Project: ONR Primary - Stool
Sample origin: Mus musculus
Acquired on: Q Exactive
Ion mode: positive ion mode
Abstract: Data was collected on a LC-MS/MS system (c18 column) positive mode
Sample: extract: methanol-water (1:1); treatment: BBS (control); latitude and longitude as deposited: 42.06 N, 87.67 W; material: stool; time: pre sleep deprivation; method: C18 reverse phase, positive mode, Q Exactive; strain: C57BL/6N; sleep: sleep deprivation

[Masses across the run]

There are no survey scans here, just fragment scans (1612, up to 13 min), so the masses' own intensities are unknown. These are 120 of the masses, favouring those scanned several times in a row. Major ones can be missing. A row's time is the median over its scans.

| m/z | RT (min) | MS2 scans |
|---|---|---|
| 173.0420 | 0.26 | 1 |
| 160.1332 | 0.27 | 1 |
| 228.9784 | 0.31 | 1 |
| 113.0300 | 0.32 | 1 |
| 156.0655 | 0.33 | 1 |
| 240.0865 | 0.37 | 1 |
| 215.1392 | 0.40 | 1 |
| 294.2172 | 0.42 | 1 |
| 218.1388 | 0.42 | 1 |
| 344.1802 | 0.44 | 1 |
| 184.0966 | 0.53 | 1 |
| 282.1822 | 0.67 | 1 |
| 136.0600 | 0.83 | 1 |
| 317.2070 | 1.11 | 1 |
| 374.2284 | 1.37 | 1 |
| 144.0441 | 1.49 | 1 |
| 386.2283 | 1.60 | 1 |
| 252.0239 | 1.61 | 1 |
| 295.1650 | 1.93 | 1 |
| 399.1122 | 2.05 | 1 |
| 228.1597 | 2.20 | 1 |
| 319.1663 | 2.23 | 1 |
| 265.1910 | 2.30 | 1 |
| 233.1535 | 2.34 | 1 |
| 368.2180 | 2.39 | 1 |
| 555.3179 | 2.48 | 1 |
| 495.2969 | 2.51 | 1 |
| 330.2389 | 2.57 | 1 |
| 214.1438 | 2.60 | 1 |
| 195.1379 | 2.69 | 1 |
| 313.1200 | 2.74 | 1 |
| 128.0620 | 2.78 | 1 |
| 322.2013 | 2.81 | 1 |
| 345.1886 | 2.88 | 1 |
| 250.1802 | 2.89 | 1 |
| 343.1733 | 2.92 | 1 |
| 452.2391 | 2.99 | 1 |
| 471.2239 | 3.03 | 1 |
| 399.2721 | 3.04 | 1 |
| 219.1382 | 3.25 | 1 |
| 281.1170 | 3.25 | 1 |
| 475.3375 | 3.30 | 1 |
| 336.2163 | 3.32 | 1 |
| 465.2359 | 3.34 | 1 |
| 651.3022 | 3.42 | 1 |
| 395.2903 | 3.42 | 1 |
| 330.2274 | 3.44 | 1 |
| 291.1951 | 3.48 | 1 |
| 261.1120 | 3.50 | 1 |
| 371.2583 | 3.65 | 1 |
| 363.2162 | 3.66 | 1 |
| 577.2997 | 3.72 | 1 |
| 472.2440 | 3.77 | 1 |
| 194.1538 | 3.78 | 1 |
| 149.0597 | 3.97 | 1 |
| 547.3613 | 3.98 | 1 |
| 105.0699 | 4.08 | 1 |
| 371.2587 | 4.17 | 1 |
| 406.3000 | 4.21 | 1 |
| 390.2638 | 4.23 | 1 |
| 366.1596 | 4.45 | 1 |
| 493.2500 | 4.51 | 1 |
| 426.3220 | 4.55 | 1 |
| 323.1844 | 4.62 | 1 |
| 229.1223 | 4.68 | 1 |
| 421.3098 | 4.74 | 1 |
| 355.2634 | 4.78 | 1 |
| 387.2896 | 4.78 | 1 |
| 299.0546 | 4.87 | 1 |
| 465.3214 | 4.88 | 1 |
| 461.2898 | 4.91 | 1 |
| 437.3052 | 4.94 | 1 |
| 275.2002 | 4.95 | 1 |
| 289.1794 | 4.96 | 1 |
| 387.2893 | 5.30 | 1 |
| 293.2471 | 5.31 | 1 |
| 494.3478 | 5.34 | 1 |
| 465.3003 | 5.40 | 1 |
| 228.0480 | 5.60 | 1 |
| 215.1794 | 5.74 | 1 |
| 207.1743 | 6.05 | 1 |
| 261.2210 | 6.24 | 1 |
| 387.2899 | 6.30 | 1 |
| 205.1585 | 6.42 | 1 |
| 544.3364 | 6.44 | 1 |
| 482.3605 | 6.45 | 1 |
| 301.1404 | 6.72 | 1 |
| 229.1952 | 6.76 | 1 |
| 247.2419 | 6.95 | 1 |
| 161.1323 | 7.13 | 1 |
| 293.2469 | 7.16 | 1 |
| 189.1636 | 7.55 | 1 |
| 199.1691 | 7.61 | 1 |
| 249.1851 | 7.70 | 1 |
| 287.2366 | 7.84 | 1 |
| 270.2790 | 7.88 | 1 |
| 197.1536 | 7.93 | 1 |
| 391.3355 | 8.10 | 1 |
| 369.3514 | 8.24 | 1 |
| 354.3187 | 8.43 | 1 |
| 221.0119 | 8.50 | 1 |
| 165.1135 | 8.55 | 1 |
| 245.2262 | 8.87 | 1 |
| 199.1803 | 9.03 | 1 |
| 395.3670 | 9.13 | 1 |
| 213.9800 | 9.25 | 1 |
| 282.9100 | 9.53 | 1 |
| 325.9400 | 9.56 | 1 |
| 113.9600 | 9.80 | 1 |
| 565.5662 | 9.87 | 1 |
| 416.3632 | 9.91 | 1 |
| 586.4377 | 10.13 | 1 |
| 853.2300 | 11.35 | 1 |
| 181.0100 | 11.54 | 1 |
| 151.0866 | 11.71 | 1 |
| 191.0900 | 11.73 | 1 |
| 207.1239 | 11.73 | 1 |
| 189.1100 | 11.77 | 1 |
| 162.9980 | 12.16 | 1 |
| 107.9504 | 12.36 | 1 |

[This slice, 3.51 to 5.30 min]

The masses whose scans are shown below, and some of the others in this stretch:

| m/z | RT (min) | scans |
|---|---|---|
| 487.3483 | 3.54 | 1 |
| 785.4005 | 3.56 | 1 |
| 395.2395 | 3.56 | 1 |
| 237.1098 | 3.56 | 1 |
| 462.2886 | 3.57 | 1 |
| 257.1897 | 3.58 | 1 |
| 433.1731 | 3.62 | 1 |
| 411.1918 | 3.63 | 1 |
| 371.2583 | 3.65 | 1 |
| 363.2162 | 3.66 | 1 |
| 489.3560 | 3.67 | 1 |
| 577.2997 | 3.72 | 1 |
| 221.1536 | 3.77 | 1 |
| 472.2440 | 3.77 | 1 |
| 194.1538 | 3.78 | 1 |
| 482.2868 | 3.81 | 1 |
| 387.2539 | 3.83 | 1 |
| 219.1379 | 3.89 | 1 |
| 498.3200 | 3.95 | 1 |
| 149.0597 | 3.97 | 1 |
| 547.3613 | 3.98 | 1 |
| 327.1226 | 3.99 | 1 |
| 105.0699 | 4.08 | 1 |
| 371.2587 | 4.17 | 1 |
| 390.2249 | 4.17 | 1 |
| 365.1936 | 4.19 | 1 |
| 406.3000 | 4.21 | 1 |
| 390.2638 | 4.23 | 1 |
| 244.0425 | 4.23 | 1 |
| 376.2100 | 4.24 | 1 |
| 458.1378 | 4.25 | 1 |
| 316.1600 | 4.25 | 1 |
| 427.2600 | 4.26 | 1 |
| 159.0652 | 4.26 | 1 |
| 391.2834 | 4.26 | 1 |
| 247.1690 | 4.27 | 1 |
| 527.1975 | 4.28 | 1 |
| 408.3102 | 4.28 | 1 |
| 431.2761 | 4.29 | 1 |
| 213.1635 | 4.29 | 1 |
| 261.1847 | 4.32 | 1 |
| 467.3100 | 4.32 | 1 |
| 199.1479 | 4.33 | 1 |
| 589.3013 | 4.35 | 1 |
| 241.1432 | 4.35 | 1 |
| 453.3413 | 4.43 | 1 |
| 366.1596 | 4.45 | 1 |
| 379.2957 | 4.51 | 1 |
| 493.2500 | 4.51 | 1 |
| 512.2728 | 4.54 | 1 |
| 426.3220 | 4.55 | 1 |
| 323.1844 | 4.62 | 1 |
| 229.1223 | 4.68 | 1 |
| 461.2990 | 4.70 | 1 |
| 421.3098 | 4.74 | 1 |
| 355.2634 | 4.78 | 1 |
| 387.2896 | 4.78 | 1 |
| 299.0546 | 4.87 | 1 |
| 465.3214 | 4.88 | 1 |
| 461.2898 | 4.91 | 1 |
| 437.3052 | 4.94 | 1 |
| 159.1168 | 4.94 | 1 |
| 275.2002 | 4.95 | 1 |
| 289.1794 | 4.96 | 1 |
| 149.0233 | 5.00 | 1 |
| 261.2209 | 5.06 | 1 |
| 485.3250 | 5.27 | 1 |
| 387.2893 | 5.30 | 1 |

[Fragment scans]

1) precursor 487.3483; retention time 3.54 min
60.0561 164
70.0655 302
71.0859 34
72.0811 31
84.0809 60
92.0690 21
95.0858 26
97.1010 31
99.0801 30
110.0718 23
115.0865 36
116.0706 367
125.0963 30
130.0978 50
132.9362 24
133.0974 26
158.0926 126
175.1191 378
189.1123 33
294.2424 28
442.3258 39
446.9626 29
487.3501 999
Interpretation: Losses from the precursor: CH3NO to 442.3258. Fragments with one fitting formula: 158.0926 C6H12N3O2+, 133.0974 C5H13N2O2+, 125.0963 C8H13O+, 116.0706 C5H10NO2+, 115.0865 C5H11N2O+, 97.1010 C7H13+, 95.0858 C7H11+, 84.0809 C5H10N+, 72.0811 C4H10N+, 71.0859 C5H11+, 70.0655 C4H8N+. Commonly read as 84.0809 (lysine or pipecolate immonium), 70.0655 (proline immonium), though other structures fit. Ranked ion formulas (unconfirmed): C24H47N4O6+ 0.12. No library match.

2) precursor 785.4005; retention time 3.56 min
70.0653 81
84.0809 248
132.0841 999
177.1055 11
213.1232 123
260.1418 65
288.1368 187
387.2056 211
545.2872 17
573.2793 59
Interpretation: Ion C38H57N8O8S+, likely [M+H]+ of C38H56N8O8S; structure open.
Peak formulas, by exact mass:
260.1418 C11H22N3O2S+
132.0841 C6H14NS+
84.0809 C5H10N+
70.0653 C4H8N+
Possible structures for C38H56N8O8S [M+H]+ (probability):
CSCCC(C(=O)NC(CCC(N)=O)C(=O)NC(C(=O)NC(Cc1c[nH]c2ccccc12)C(=O)N1CCCC1C(=O)N1CCCC1C(=O)O)C(C)C)N(C)C (in silico): 0.10
other: 0.90

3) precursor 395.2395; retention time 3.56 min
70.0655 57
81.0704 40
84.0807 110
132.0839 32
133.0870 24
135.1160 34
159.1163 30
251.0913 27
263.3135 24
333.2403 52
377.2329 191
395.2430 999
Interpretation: Fragments with one fitting formula: 159.1163 C12H15+, 84.0807 C5H10N+, 81.0704 C6H9+, 70.0655 C4H8N+. Commonly read as 84.0807 (lysine or pipecolate immonium), 70.0655 (proline immonium), though other structures fit. No formula scored well. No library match.

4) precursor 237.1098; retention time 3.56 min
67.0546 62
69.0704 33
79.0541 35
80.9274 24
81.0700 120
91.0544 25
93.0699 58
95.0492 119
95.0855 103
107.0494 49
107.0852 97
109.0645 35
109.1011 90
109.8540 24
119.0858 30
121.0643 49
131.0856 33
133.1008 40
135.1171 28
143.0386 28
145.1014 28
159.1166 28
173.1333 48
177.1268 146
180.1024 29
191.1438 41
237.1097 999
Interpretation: Tentative composition C11H18NaO4+.
Peak formulas, by exact mass:
237.1097 C11H18NaO4+ (precursor)
145.1014 C11H13+
135.1171 C10H15+
133.1008 C10H13+
131.0856 C10H11+
121.0643 C8H9O+
119.0858 C9H11+
109.1011 C8H13+
109.0645 C7H9O+
107.0852 C8H11+
107.0494 C7H7O+
95.0855 C7H11+
95.0492 C6H7O+
93.0699 C7H9+
91.0544 C7H7+
81.0700 C6H9+
79.0541 C6H7+
69.0704 C5H9+
67.0546 C5H7+

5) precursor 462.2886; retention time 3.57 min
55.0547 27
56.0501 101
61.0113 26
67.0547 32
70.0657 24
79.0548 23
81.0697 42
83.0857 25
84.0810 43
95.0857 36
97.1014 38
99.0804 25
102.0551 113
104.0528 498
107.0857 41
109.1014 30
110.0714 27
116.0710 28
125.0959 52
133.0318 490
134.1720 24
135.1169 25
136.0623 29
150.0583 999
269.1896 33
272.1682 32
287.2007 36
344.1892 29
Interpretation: Tentative composition C23H44NO6S+.
Peak formulas, by exact mass:
150.0583 C5H12NO2S+
133.0318 C5H9O2S+
125.0959 C8H13O+
107.0857 C8H11+
104.0528 C4H10NS+
102.0551 C4H8NO2+
84.0810 C5H10N+
81.0697 C6H9+
56.0501 C3H6N+

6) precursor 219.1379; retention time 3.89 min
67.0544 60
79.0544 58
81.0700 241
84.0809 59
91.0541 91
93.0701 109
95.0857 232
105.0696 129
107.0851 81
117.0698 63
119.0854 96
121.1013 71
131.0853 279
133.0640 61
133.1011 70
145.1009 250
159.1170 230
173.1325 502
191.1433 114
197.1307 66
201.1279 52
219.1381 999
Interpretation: Losses from the precursor: H2O to 201.1279, CO to 191.1433, CH2O2 to 173.1325, C2H4O2 to 159.1170. Fragments with one fitting formula: 173.1325 C13H17+, 159.1170 C12H15+, 145.1009 C11H13+, 133.1011 C10H13+, 131.0853 C10H11+, 121.1013 C9H13+, 119.0854 C9H11+, 117.0698 C9H9+, 107.0851 C8H11+, 105.0696 C8H9+, 95.0857 C7H11+, 93.0701 C7H9+, 91.0541 C7H7+, 84.0809 C5H10N+, 81.0700 C6H9+, 79.0544 C6H7+, 67.0544 C5H7+. Commonly read as 91.0541 (benzyl or tropylium), though other structures fit. No formula scored well. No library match.

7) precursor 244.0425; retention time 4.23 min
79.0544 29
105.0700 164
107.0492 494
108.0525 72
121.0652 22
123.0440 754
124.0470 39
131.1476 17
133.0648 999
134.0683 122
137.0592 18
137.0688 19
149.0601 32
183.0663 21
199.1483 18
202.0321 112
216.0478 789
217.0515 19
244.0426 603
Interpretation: Tentative composition C13H10NO2S+.
Peak formulas, by exact mass:
244.0426 C13H10NO2S+ (precursor)
216.0478 C12H10NOS+ (loss of CO)
202.0321 C11H8NOS+ (loss of C2H2O)
123.0440 C7H7O2+
107.0492 C7H7O+

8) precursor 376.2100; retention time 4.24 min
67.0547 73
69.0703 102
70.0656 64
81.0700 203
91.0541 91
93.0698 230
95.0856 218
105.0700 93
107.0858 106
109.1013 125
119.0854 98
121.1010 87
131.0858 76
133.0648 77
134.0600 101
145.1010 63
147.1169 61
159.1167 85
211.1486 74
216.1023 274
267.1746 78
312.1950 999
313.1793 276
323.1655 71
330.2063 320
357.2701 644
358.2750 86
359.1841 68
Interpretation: Tentative composition C21H30NO5+.
Peak formulas, by exact mass:
359.1841 C21H27O5+ (loss of NH3)
330.2063 C20H28NO3+ (loss of CH2O2)
323.1655 C21H23O3+ (loss of 2 H2O + NH3)
313.1793 C20H25O3+ (loss of CH5NO2)
312.1950 C20H26NO2+ (loss of CH2O2 + H2O)
267.1746 C19H23O+
216.1023 C13H14NO2+
211.1486 C16H19+
159.1167 C12H15+
147.1169 C11H15+
145.1010 C11H13+
134.0600 C8H8NO+
133.0648 C9H9O+
131.0858 C10H11+
121.1010 C9H13+
119.0854 C9H11+
109.1013 C8H13+
107.0858 C8H11+
105.0700 C8H9+
95.0856 C7H11+
93.0698 C7H9+
91.0541 C7H7+
81.0700 C6H9+
70.0656 C4H8N+
69.0703 C5H9+
67.0547 C5H7+

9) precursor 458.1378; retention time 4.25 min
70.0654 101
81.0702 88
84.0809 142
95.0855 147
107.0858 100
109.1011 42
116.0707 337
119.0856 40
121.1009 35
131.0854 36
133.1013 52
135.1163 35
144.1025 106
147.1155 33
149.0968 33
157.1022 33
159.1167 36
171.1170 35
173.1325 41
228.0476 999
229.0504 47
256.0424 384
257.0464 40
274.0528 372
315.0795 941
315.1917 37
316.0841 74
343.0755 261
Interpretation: Ranked ion formulas (unconfirmed): C22H24N3O6S+ 0.72. Top candidate: [M+H]+ of C22H23N3O6S. If C22H24N3O6S+: fragments: 343.0755 C17H15N2O4S+, 315.0795 C16H15N2O3S+, 274.0528 C14H12NO3S+, 256.0424 C14H10NO2S+, 228.0476 C13H10NOS+, 173.1325 C13H17+, 144.1025 C7H14NO2+, 133.1013 C10H13+, 116.0707 C5H10NO2+, 109.1011 C8H13+, 107.0858 C8H11+, 95.0855 C7H11+, 84.0809 C5H10N+, 81.0702 C6H9+, 70.0654 C4H8N+. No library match.

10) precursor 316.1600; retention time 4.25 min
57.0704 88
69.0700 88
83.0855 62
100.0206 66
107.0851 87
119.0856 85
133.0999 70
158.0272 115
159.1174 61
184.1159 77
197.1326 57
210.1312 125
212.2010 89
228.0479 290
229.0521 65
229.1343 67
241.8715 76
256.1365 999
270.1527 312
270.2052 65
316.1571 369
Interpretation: Tentative composition C15H26NO4S+.
Peak formulas, by exact mass:
316.1571 C15H26NO4S+ (precursor)
270.1527 C14H24NO2S+ (loss of CH2O2)
256.1365 C13H22NO2S+ (loss of C2H4O2)
212.2010 C13H26NO+
210.1312 C12H20NS+
184.1159 C10H18NS+
159.1174 C12H15+
158.0272 C6H8NO2S+
119.0856 C9H11+
107.0851 C8H11+
83.0855 C6H11+
69.0700 C5H9+
57.0704 C4H9+

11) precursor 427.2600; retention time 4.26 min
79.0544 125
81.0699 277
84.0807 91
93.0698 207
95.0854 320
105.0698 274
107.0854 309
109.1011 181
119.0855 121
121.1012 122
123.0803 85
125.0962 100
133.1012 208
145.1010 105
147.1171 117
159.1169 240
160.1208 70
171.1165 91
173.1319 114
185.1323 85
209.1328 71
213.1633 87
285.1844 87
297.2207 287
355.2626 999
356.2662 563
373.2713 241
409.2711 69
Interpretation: Fragments with one fitting formula: 173.1319 C13H17+, 171.1165 C13H15+, 159.1169 C12H15+, 147.1171 C11H15+, 145.1010 C11H13+, 133.1012 C10H13+, 125.0962 C8H13O+, 123.0803 C8H11O+, 121.1012 C9H13+, 119.0855 C9H11+, 109.1011 C8H13+, 107.0854 C8H11+, 105.0698 C8H9+, 95.0854 C7H11+, 93.0698 C7H9+, 84.0807 C5H10N+, 81.0699 C6H9+, 79.0544 C6H7+. No formula scored well. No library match.

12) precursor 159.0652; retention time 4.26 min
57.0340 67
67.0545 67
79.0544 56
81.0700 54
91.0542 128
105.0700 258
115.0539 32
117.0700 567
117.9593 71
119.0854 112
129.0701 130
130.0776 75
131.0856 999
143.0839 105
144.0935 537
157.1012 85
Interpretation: Tentative composition C7H11O4+. This scan alone may not settle the call.

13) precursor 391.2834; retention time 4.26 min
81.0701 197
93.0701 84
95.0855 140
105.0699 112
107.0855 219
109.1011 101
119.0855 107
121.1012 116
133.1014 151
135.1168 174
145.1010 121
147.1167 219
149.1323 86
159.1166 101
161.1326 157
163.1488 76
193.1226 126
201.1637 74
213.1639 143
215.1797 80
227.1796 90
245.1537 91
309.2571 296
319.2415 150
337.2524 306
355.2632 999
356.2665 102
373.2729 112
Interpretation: 12-Ketolithocholic acid, C24H38O4, [M+H]+, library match (level 2). SMILES CC(CCC(=O)O)C1CCC2C3CCC4CC(O)CCC4(C)C3CC(=O)C12C. (Lipids and lipid-like molecules / Steroids and steroid derivatives).
Peak formulas, by exact mass:
373.2729 C24H37O3+ (loss of H2O)
355.2632 C24H35O2+ (loss of 2 H2O)
337.2524 C24H33O+ (loss of 3 H2O)
319.2415 C24H31+
309.2571 C23H33+
245.1537 C16H21O2+
227.1796 C17H23+
215.1797 C16H23+
213.1639 C16H21+
201.1637 C15H21+
163.1488 C12H19+
161.1326 C12H17+
159.1166 C12H15+
149.1323 C11H17+
147.1167 C11H15+
145.1010 C11H13+
135.1168 C10H15+
133.1014 C10H13+
121.1012 C9H13+
119.0855 C9H11+
109.1011 C8H13+
107.0855 C8H11+
105.0699 C8H9+
95.0855 C7H11+
93.0701 C7H9+
81.0701 C6H9+

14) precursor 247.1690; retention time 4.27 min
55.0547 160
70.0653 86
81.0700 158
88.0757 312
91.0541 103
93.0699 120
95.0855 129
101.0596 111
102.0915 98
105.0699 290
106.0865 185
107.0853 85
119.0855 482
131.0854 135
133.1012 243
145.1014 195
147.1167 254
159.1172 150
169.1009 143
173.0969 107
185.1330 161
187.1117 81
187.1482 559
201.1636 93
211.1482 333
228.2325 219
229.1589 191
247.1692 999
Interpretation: Losses from the precursor: H2O to 229.1589, 2 H2O to 211.1482, CH2O2 to 201.1636, C2H4O2 to 187.1482. Fragments with one fitting formula: 159.1172 C12H15+, 147.1167 C11H15+, 145.1014 C11H13+, 133.1012 C10H13+, 131.0854 C10H11+, 119.0855 C9H11+, 107.0853 C8H11+, 105.0699 C8H9+, 101.0596 C5H9O2+, 95.0855 C7H11+, 93.0699 C7H9+, 91.0541 C7H7+, 81.0700 C6H9+, 70.0653 C4H8N+, 55.0547 C4H7+. Commonly read as 91.0541 (benzyl or tropylium), 70.0653 (proline immonium), though other structures fit. No formula scored well. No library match.

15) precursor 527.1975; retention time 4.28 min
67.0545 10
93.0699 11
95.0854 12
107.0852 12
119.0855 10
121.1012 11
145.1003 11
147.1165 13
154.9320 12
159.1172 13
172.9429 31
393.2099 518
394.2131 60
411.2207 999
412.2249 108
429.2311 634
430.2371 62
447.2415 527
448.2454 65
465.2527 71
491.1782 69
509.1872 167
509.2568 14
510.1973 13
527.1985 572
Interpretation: Losses from the precursor: H2O to 509.1872, SO3 to 447.2415. Ranked ion formulas (unconfirmed): C25H36ClN2O6S+ 0.12. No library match.

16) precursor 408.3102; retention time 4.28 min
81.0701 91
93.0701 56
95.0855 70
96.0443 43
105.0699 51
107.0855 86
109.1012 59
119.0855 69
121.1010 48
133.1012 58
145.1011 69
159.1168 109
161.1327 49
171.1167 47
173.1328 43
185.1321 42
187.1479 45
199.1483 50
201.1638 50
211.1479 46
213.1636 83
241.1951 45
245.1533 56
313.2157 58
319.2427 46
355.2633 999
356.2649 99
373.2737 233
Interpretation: Elutes with scan 13, and the two masses fit one molecule, C24H38O4, as [M+H]+ there and [M+NH4]+ here. Without that clue: [M+NH4]+ of C24H38O4; a weak lead is 7alpha-hydroxy-3-oxo-5beta-cholan-24-oate, CC(CCC(=O)O)C1CCC2C3C(O)CC4CC(=O)CCC4(C)C3CCC12C or something close to it. Likely class: Steroids and steroid derivatives.
Peak formulas, by exact mass:
373.2737 C24H37O3+ (loss of H2O + NH3)
355.2633 C24H35O2+ (loss of 2 H2O + NH3)
319.2427 C24H31+
313.2157 C21H29O2+
213.1636 C16H21+
211.1479 C16H19+
201.1638 C15H21+
199.1483 C15H19+
187.1479 C14H19+
185.1321 C14H17+
173.1328 C13H17+
171.1167 C13H15+
161.1327 C12H17+
159.1168 C12H15+
145.1011 C11H13+
133.1012 C10H13+
121.1010 C9H13+
119.0855 C9H11+
109.1012 C8H13+
107.0855 C8H11+
105.0699 C8H9+
95.0855 C7H11+
93.0701 C7H9+
81.0701 C6H9+

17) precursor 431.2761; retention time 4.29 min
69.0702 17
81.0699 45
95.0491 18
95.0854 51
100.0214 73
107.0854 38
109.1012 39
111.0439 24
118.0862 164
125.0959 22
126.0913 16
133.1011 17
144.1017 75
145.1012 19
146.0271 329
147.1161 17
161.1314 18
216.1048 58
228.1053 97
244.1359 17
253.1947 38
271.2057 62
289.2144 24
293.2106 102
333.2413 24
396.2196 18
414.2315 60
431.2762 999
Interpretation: Tentative composition C24H40NaO5+. This scan alone may not settle the call.

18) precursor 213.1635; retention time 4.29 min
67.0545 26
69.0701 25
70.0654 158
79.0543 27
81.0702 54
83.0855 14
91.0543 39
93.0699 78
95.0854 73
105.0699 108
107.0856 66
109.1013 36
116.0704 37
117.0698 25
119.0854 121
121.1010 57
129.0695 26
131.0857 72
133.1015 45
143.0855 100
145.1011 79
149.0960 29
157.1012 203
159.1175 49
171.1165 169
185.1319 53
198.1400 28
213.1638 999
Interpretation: Losses from the precursor: C2H4 to 185.1319, C3H6 to 171.1165, C4H8 to 157.1012, C5H8 to 145.1011. Fragments with one fitting formula: 171.1165 C13H15+, 159.1175 C12H15+, 157.1012 C12H13+, 145.1011 C11H13+, 143.0855 C11H11+, 133.1015 C10H13+, 131.0857 C10H11+, 129.0695 C10H9+, 121.1010 C9H13+, 119.0854 C9H11+, 117.0698 C9H9+, 109.1013 C8H13+, 107.0856 C8H11+, 105.0699 C8H9+, 95.0854 C7H11+, 93.0699 C7H9+, 91.0543 C7H7+, 83.0855 C6H11+, 81.0702 C6H9+, 79.0543 C6H7+, 69.0701 C5H9+, 67.0545 C5H7+. Commonly read as 91.0543 (benzyl or tropylium), though other structures fit. No formula scored well. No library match.

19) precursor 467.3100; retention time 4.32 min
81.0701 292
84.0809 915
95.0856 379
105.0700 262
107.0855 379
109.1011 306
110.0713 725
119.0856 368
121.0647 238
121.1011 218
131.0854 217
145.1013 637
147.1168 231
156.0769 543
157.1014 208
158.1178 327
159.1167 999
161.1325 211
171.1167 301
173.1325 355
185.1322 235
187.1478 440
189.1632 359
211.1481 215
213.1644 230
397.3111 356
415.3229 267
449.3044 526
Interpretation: Fragments with one fitting formula: 173.1325 C13H17+, 171.1167 C13H15+, 161.1325 C12H17+, 159.1167 C12H15+, 158.1178 C8H16NO2+, 157.1014 C12H13+, 156.0769 C6H10N3O2+, 147.1168 C11H15+, 145.1013 C11H13+, 131.0854 C10H11+, 121.1011 C9H13+, 121.0647 C8H9O+, 119.0856 C9H11+, 110.0713 C5H8N3+, 109.1011 C8H13+, 107.0855 C8H11+, 105.0700 C8H9+, 95.0856 C7H11+, 84.0809 C5H10N+, 81.0701 C6H9+. Commonly read as 110.0713 (histidine immonium), 84.0809 (lysine or pipecolate immonium), though other structures fit. No formula scored well. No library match.

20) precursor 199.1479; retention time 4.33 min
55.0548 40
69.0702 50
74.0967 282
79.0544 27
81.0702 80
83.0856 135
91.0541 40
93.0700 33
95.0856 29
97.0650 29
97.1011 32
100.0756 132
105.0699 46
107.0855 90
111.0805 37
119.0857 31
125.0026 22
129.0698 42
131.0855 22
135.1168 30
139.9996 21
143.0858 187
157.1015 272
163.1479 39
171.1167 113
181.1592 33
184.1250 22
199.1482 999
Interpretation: Tentative composition C15H19+.
Peak formulas, by exact mass:
199.1482 C15H19+ (precursor)
171.1167 C13H15+ (loss of C2H4)
157.1015 C12H13+ (loss of C3H6)
143.0858 C11H11+ (loss of C4H8)
135.1168 C10H15+ (loss of C5H4)
131.0855 C10H11+ (loss of C5H8)
129.0698 C10H9+ (loss of C5H10)
119.0857 C9H11+ (loss of C6H8)
107.0855 C8H11+ (loss of C7H8)
105.0699 C8H9+ (loss of C7H10)
97.1011 C7H13+
95.0856 C7H11+
93.0700 C7H9+
91.0541 C7H7+
83.0856 C6H11+
81.0702 C6H9+
79.0544 C6H7+
69.0702 C5H9+
55.0548 C4H7+

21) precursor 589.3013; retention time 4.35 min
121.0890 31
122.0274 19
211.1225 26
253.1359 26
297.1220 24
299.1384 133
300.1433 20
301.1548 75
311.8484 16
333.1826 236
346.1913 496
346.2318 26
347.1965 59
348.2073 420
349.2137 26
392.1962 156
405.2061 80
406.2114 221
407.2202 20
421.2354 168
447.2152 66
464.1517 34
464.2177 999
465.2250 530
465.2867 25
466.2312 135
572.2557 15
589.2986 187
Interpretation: Ion C33H41N4O6+, likely [M+H]+ of C33H40N4O6; structure open. Likely class: Tetrapyrroles and derivatives.
Peak formulas, by exact mass:
589.2986 C33H41N4O6+ (precursor)
465.2250 C26H31N3O5+•
464.2177 C26H30N3O5+
421.2354 C25H31N3O3+•
406.2114 C24H28N3O3+
405.2061 C26H29O4+
392.1962 C23H26N3O3+
348.2073 C22H26N3O+
346.1913 C22H24N3O+
333.1826 C21H23N3O+•
301.1548 C17H21N2O3+
299.1384 C17H19N2O3+
Possible structures for C33H40N4O6 [M+H]+ (probability):
CC=C1C(=CC2=NC(=Cc3[nH]c(CC4NC(=O)C(CC)=C4C)c(C)c3CCC(=O)O)C(CCC(=O)O)=C2C)NC(=O)C1C (in silico): 0.10
other: 0.90

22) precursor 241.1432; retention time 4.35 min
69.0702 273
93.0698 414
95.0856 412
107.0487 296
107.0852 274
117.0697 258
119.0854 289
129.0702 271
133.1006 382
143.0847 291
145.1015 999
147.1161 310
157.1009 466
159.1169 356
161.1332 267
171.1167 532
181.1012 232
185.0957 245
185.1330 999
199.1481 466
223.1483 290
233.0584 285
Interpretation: Tentative composition C13H21O4+.
Peak formulas, by exact mass:
161.1332 C12H17+ (loss of CH4O4)
159.1169 C12H15+
157.1009 C12H13+
147.1161 C11H15+ (loss of C2H6O4)
145.1015 C11H13+
143.0847 C11H11+
133.1006 C10H13+
129.0702 C10H9+
119.0854 C9H11+
117.0697 C9H9+
107.0852 C8H11+
107.0487 C7H7O+
95.0856 C7H11+
93.0698 C7H9+
69.0702 C5H9+

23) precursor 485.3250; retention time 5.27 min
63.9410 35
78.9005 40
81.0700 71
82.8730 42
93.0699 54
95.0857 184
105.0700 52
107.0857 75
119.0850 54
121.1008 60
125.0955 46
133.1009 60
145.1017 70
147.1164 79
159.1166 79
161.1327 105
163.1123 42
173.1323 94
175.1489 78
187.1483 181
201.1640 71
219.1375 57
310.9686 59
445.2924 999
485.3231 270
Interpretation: Tentative composition C30H45O5+. This scan alone may not settle the call.

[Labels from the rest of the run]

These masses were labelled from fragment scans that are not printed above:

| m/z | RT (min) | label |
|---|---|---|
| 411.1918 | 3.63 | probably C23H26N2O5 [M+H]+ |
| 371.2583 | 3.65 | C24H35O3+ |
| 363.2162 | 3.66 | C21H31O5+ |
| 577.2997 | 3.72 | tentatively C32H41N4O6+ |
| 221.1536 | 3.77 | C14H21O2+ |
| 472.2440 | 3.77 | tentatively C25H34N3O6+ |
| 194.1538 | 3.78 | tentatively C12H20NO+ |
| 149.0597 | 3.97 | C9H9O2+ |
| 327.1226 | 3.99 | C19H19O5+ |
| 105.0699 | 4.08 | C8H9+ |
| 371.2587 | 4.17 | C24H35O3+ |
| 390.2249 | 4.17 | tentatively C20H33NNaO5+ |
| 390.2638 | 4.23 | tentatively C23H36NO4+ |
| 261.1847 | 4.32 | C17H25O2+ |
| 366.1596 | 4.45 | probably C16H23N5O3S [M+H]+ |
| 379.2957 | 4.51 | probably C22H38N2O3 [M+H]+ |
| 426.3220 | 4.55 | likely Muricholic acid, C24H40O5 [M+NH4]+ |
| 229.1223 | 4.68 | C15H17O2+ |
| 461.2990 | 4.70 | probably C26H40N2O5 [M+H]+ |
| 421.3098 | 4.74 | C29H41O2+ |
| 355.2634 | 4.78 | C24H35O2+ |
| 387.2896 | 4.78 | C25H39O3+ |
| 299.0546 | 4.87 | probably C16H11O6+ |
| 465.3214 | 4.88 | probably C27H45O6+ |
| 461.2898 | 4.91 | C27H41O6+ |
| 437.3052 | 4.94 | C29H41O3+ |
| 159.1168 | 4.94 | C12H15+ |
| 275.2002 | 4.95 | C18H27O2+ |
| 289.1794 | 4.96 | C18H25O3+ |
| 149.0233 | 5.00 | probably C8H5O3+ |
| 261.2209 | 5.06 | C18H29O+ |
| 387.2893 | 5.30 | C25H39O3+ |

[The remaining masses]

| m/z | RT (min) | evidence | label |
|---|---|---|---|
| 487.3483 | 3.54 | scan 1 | not assigned |
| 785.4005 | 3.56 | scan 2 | probably C38H56N8O8S [M+H]+ |
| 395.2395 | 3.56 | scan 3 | not assigned |
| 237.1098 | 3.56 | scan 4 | tentatively C11H18NaO4+ |
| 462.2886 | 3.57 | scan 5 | tentatively C23H44NO6S+ |
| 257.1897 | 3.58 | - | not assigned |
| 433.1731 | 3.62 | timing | probably [M+Na]+ of the molecule that gives 411.1918 (C23H26N2O5) |
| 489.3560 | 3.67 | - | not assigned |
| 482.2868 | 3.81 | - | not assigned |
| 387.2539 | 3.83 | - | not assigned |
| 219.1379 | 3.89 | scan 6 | not assigned |
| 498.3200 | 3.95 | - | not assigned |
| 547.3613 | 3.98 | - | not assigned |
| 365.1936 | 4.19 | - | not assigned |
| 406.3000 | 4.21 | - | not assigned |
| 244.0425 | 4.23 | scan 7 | tentatively C13H10NO2S+ |
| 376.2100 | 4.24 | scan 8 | tentatively C21H30NO5+ |
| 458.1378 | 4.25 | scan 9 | not assigned |
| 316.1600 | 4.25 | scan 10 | tentatively C15H26NO4S+ |
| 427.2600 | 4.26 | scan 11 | not assigned |
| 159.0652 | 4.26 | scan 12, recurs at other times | tentatively C7H11O4+ (perhaps background, or a peak's tail) |
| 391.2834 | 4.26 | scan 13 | putatively 12-Ketolithocholic acid, C24H38O4 [M+H]+ |
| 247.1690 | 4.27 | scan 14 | not assigned |
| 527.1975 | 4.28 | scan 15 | not assigned |
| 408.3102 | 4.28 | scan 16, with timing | tentatively 7alpha-hydroxy-3-oxo-5beta-cholan-24-oate or an isomer, C24H38O4 [M+NH4]+, though it may just be [M+NH4]+ of the molecule that gives 391.2834 (putatively 12-Ketolithocholic acid) |
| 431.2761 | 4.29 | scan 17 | tentatively C24H40NaO5+ |
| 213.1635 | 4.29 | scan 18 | not assigned |
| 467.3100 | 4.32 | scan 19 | not assigned |
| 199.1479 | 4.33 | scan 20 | tentatively C15H19+ |
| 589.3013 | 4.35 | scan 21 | probably C33H40N4O6 [M+H]+ |
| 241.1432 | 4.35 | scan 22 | tentatively C13H21O4+ |
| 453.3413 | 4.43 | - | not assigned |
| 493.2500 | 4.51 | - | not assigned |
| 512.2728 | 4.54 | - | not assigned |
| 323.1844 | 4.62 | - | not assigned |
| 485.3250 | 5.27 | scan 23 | tentatively C30H45O5+ |

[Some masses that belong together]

- At 3.63 min, 2 masses probably come from one molecule, C23H26N2O5: 411.1918 [M+H]+ and 433.1731 [M+Na]+.